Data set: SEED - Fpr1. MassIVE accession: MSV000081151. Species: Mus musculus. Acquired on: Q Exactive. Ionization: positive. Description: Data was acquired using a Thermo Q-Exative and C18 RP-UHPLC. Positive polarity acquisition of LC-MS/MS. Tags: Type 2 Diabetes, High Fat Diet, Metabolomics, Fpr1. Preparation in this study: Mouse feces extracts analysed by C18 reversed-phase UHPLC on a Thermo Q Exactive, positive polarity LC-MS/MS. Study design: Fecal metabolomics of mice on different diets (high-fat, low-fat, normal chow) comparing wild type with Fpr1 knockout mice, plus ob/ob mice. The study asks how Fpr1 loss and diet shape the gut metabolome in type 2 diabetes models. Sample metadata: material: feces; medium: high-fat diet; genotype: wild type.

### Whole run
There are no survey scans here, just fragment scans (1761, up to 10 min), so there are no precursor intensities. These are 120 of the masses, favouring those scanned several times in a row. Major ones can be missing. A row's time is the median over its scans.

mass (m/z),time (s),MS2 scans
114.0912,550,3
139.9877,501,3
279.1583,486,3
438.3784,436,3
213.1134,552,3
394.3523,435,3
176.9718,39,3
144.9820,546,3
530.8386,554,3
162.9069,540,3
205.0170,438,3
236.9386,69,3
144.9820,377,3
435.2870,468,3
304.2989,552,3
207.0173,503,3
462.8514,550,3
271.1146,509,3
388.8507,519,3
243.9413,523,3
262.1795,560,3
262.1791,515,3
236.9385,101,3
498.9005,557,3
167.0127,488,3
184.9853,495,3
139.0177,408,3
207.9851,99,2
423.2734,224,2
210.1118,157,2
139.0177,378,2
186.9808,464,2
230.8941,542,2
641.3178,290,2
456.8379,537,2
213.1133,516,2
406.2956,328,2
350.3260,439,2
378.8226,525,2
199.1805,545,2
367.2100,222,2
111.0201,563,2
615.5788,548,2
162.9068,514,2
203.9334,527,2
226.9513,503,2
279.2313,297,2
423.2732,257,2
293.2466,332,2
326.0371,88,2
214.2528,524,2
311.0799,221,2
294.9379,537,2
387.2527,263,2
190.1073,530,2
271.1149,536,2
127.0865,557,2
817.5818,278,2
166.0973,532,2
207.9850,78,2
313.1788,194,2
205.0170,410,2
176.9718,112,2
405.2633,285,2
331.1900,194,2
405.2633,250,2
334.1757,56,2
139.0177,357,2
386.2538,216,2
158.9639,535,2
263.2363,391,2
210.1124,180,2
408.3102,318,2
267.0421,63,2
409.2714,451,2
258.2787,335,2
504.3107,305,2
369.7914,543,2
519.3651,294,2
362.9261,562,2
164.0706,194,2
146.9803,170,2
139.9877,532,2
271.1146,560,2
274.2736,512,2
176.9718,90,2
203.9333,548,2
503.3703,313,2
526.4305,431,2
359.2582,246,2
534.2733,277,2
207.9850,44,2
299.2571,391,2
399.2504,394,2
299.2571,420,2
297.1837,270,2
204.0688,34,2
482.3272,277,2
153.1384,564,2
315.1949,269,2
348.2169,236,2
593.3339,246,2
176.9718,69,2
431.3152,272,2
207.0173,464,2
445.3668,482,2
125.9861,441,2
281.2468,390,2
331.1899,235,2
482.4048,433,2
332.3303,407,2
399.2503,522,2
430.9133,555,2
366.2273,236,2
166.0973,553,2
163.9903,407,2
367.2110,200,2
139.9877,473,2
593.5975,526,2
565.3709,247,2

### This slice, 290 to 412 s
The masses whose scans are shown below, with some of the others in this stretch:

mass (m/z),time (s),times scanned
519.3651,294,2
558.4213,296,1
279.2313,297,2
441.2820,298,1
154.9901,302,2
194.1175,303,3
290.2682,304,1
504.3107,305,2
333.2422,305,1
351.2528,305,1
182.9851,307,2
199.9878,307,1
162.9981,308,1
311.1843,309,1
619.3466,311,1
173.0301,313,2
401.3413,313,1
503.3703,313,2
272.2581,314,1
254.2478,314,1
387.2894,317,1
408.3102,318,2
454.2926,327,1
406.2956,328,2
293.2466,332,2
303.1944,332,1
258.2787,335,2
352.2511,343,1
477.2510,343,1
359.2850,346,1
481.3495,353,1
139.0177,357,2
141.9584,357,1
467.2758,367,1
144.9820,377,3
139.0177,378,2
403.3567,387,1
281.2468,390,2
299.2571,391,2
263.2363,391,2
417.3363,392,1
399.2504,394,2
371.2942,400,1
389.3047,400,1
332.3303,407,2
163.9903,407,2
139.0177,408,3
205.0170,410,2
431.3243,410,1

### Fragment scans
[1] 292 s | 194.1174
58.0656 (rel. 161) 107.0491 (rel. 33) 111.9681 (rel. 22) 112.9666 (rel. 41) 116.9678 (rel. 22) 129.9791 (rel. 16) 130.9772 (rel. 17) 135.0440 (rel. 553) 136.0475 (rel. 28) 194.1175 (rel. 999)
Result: Tentatively (4-carboxyphenyl)methyl-trimethylazanium, C[N+](C)(C)Cc1ccc(C(=O)O)cc1 (C11H16NO2, [M]+). (p = 0.57).
Structure candidates for C11H16NO2 [M]+, most likely first: (4-carboxyphenyl)methyl-trimethylazanium, C[N+](C)(C)Cc1ccc(C(=O)O)cc1: 57% | (3-carboxyphenyl)methyl-trimethylazanium, C[N+](C)(C)Cc1cccc(C(=O)O)c1: 6% | none of these: 37%
Peak assignments: 58.0656 C3H8N+ | 107.0491 C7H7O+ | 135.0440 C8H7O2+ | 194.1175 precursor

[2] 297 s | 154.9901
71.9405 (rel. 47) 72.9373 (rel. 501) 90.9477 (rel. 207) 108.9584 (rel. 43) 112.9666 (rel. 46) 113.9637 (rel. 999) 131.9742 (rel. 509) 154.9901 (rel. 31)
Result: Reads as inorganic or metal-containing ion. (p = 0.80)

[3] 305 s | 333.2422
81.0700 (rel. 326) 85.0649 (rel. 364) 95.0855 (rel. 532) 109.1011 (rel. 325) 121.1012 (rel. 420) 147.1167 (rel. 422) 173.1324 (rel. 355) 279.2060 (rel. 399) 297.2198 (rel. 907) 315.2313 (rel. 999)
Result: C21H33O3+; most likely C21H32O3 as [M+H]+. No structure assigned. (p = 0.83).
Structure candidates for C21H32O3 [M+H]+, most likely first: Alfaxalone, CC(=O)C1CCC2C3CCC4CC(O)CCC4(C)C3C(=O)CC12C: 24% | CC(=O)C1CCC2C3CCC4CCC(O)CC4(C)C3C(=O)CC12C: 6% | CC(=O)C1CCC2C3CCC4CCCC(O)C4(C)C3C(=O)CC12C: 5% | CC(=O)C1CCC2C3CCC4CC(O)C(=O)CC4(C)C3CCC12C: 5% | CC(=O)C1CCC2(C)C(CCC3C4CCC(=O)OC4(C)CCC32)C1 (in silico): 3% | none of these: 57%
Peak assignments: 81.0700 C6H9+ | 85.0649 C5H9O+ | 95.0855 C7H11+ | 109.1011 C8H13+ | 121.1012 C9H13+ | 147.1167 C11H15+ | 173.1324 C13H17+ | 315.2313 C21H31O2+

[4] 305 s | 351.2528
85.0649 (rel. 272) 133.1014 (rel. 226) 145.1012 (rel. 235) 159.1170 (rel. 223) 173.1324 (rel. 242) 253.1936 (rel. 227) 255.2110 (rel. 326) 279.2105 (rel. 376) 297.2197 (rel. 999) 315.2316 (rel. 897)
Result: C21H35O4+; most likely C21H34O4 as [M+H]+. No structure assigned. (p = 0.85).
Peak assignments: 85.0649 C5H9O+ | 133.1014 C10H13+ | 145.1012 C11H13+ | 159.1170 C12H15+ | 173.1324 C13H17+ | 255.2110 C19H27+ | 279.2105 C21H27+ | 315.2316 C21H31O2+

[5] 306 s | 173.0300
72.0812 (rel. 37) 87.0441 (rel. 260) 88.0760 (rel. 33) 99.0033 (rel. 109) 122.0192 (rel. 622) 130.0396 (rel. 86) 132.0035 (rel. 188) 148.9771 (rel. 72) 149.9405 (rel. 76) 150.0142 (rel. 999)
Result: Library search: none. No confident formula.

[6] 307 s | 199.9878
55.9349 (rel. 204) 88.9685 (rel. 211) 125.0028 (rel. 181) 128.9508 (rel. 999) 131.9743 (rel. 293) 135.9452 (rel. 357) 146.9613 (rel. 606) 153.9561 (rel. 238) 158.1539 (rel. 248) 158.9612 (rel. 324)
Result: Reads as inorganic or metal-containing ion. (p = 0.80)

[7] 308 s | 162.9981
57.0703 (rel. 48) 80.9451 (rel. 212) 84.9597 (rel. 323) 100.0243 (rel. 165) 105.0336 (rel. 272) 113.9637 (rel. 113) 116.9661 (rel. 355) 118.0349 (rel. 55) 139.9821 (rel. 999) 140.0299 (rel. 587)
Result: Reads as inorganic or metal-containing ion. (p = 0.80)

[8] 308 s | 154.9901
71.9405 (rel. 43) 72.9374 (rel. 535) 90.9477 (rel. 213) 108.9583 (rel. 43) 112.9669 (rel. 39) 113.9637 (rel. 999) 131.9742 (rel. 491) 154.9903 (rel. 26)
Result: Reads as inorganic or metal-containing ion. (p = 0.80)

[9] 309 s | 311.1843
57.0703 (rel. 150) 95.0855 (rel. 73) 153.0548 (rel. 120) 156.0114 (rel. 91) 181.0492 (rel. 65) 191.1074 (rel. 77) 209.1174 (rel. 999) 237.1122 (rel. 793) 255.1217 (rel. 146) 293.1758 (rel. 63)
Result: C17H27O5+; most likely C17H26O5 as [M+H]+. No structure assigned. (p = 0.87).
Peak assignments: 57.0703 C4H9+ | 95.0855 C7H11+ | 153.0548 C8H9O3+ | 181.0492 C9H9O4+ | 191.1074 C12H15O2+ | 209.1174 C12H17O3+ | 237.1122 C13H17O4+ | 255.1217 C13H19O5+ | 293.1758 C17H25O4+

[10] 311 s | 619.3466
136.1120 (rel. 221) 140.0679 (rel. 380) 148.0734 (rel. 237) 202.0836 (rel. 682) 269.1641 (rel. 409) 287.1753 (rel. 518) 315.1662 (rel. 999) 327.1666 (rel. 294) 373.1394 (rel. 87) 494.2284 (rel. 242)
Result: Likely Stercobilinogen, CCC1C(=O)NC(Cc2[nH]c(Cc3[nH]c(CC4NC(=O)C(C)C4CC)c(C)c3CCC(=O)O)c(CCC(=O)O)c2C)C1C (C33H48N4O6, [M+Na]+). This scan alone may not settle the call. (p = 0.72).
Structure candidates for C33H48N4O6 [M+Na]+, most likely first: Stercobilinogen, CCC1C(=O)NC(Cc2[nH]c(Cc3[nH]c(CC4NC(=O)C(C)C4CC)c(C)c3CCC(=O)O)c(CCC(=O)O)c2C)C1C: 72% | none of these: 28%
Peak assignments: 136.1120 C9H14N+ | 140.0679 C5H11NNaO2+ | 148.0734 C7H11NNaO+ | 202.0836 C10H13NNaO2+ | 269.1641 C17H21N2O+ | 287.1753 C17H23N2O2+ | 315.1662 C13H23N4O5+

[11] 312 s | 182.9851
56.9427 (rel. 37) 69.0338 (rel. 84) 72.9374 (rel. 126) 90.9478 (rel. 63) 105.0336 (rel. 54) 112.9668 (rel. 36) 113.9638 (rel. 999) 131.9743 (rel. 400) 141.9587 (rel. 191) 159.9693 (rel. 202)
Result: Reads as inorganic or metal-containing ion. (p = 0.80)

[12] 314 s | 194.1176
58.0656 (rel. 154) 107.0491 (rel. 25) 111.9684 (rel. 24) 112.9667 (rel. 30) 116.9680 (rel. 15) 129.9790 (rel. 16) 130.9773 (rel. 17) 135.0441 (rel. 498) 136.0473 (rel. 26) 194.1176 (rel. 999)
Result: [M]+ of C11H16NO2; a weak lead is (4-carboxyphenyl)methyl-trimethylazanium, C[N+](C)(C)Cc1ccc(C(=O)O)cc1 or something close to it. (p = 0.52).
Structure candidates for C11H16NO2 [M]+, most likely first: (4-carboxyphenyl)methyl-trimethylazanium, C[N+](C)(C)Cc1ccc(C(=O)O)cc1: 35% | (3-carboxyphenyl)methyl-trimethylazanium, C[N+](C)(C)Cc1cccc(C(=O)O)c1: 6% | none of these: 59%
Peak assignments: 58.0656 C3H8N+ | 107.0491 C7H7O+ | 135.0441 C8H7O2+ | 194.1176 precursor

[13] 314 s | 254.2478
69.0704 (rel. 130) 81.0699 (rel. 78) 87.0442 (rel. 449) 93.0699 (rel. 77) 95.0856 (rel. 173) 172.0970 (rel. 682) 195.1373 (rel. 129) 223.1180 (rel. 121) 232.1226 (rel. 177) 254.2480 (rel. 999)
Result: Tentative composition C16H32NO+. Much of the strong signal is not assigned to this ion.

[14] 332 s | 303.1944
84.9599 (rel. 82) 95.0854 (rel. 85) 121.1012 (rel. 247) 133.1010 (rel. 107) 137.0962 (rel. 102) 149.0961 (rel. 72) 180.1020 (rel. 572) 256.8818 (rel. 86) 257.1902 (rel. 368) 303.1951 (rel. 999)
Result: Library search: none. No confident formula. Mass differences fit CH2O2 to 257.1902. Small ions: 149.0961 C10H13O+, 137.0962 C9H13O+, 133.1010 C10H13+, 121.1012 C9H13+, 95.0854 C7H11+.

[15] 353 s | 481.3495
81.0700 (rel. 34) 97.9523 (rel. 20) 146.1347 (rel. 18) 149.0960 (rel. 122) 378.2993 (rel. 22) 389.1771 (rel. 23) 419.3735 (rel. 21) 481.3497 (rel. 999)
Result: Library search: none. No confident formula. Small ions: 149.0960 C10H13O+, 81.0700 C6H9+.

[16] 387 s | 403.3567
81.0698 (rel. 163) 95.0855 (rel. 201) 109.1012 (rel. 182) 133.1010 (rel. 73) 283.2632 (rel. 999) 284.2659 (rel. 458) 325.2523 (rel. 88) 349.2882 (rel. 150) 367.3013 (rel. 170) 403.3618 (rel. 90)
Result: Tentative composition C27H47O2+. (p = 0.84).
Structure candidates for C27H46O2 [M+H]+, most likely first: 25-Hydroxycholesterol, CC(CCCC(C)(C)O)C1CCC2C3CC=C4CC(O)CCC4(C)C3CCC12C: 26% | cholest-5-ene-3beta,24-diol, CC(C)C(O)CCC(C)C1CCC2C3CC=C4CC(O)CCC4(C)C3CCC12C: 13% | 26-hydroxycholesterol, CC(CO)CCCC(C)C1CCC2C3CC=C4CC(O)CCC4(C)C3CCC12C: 12% | 4beta-hydroxy-cholesterol (LMST01010014), CC(C)CCCC(C)C1CCC2C3CC=C4C(O)C(O)CCC4(C)C3CCC12C: 8% | 20S-Hydroxycholesterol, CC(C)CCCC(C)(O)C1CCC2C3CC=C4CC(O)CCC4(C)C3CCC21C: 4% | none of these: 37%
Peak assignments: 81.0698 C6H9+ | 95.0855 C7H11+ | 109.1012 C8H13+ | 133.1010 C10H13+ | 283.2632 C18H35O2+ | 403.3618 precursor

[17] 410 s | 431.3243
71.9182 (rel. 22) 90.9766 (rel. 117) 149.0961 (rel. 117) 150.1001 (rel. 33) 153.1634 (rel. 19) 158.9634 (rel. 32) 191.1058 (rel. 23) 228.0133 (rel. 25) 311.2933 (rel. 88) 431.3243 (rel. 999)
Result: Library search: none. No confident formula. Small ions: 153.1634 C11H21+, 149.0961 C10H13O+.

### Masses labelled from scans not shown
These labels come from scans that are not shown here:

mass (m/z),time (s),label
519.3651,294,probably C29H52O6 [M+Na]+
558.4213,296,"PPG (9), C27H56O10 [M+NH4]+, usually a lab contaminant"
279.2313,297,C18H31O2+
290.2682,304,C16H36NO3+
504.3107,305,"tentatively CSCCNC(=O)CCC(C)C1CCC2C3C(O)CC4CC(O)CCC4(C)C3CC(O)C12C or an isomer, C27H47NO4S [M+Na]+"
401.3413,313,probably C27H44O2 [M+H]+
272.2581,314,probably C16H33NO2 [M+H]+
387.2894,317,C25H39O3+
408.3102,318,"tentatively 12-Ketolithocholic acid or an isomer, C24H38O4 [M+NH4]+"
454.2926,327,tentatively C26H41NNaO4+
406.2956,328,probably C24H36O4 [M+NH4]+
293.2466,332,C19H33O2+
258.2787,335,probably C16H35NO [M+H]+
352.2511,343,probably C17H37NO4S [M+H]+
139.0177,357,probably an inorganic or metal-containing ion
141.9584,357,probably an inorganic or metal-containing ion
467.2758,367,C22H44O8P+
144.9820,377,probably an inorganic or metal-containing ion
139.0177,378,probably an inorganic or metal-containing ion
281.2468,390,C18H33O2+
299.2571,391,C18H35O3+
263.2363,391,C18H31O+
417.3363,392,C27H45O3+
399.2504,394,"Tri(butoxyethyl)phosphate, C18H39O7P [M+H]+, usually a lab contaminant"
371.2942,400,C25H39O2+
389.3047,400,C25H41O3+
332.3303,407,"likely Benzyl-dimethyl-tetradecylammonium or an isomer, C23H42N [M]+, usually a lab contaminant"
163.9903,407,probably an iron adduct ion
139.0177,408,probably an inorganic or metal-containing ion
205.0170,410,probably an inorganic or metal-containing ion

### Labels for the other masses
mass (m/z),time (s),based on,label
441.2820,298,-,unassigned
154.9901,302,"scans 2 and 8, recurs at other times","probably an inorganic or metal-containing ion (perhaps background, or a peak's tail)"
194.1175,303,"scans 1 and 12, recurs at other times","tentatively (4-carboxyphenyl)methyl-trimethylazanium, C11H16NO2 [M]+, usually a lab contaminant (perhaps background, or a peak's tail)"
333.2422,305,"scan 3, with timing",probably [M+H-H2O]+ of the molecule that gives 351.2528 (C21H34O4)
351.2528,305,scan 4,probably C21H34O4 [M+H]+
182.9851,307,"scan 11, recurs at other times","probably an inorganic or metal-containing ion (perhaps background, or a peak's tail)"
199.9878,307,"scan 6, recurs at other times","probably an inorganic or metal-containing ion (perhaps background, or a peak's tail)"
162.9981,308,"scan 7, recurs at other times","probably an inorganic or metal-containing ion (perhaps background, or a peak's tail)"
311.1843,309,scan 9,probably C17H26O5 [M+H]+
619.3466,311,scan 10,"likely Stercobilinogen, C33H48N4O6 [M+Na]+"
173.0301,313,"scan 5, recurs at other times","unassigned (perhaps background, or a peak's tail)"
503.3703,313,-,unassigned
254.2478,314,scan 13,tentatively C16H32NO+ (the spectrum may be mixed)
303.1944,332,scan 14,unassigned
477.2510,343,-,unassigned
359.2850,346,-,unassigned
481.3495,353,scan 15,unassigned
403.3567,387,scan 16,tentatively C27H47O2+
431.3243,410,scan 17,unassigned

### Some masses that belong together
- At 305 s, 2 masses probably come from one molecule, C21H34O4: 351.2528 [M+H]+ and 333.2422 [M+H-H2O]+.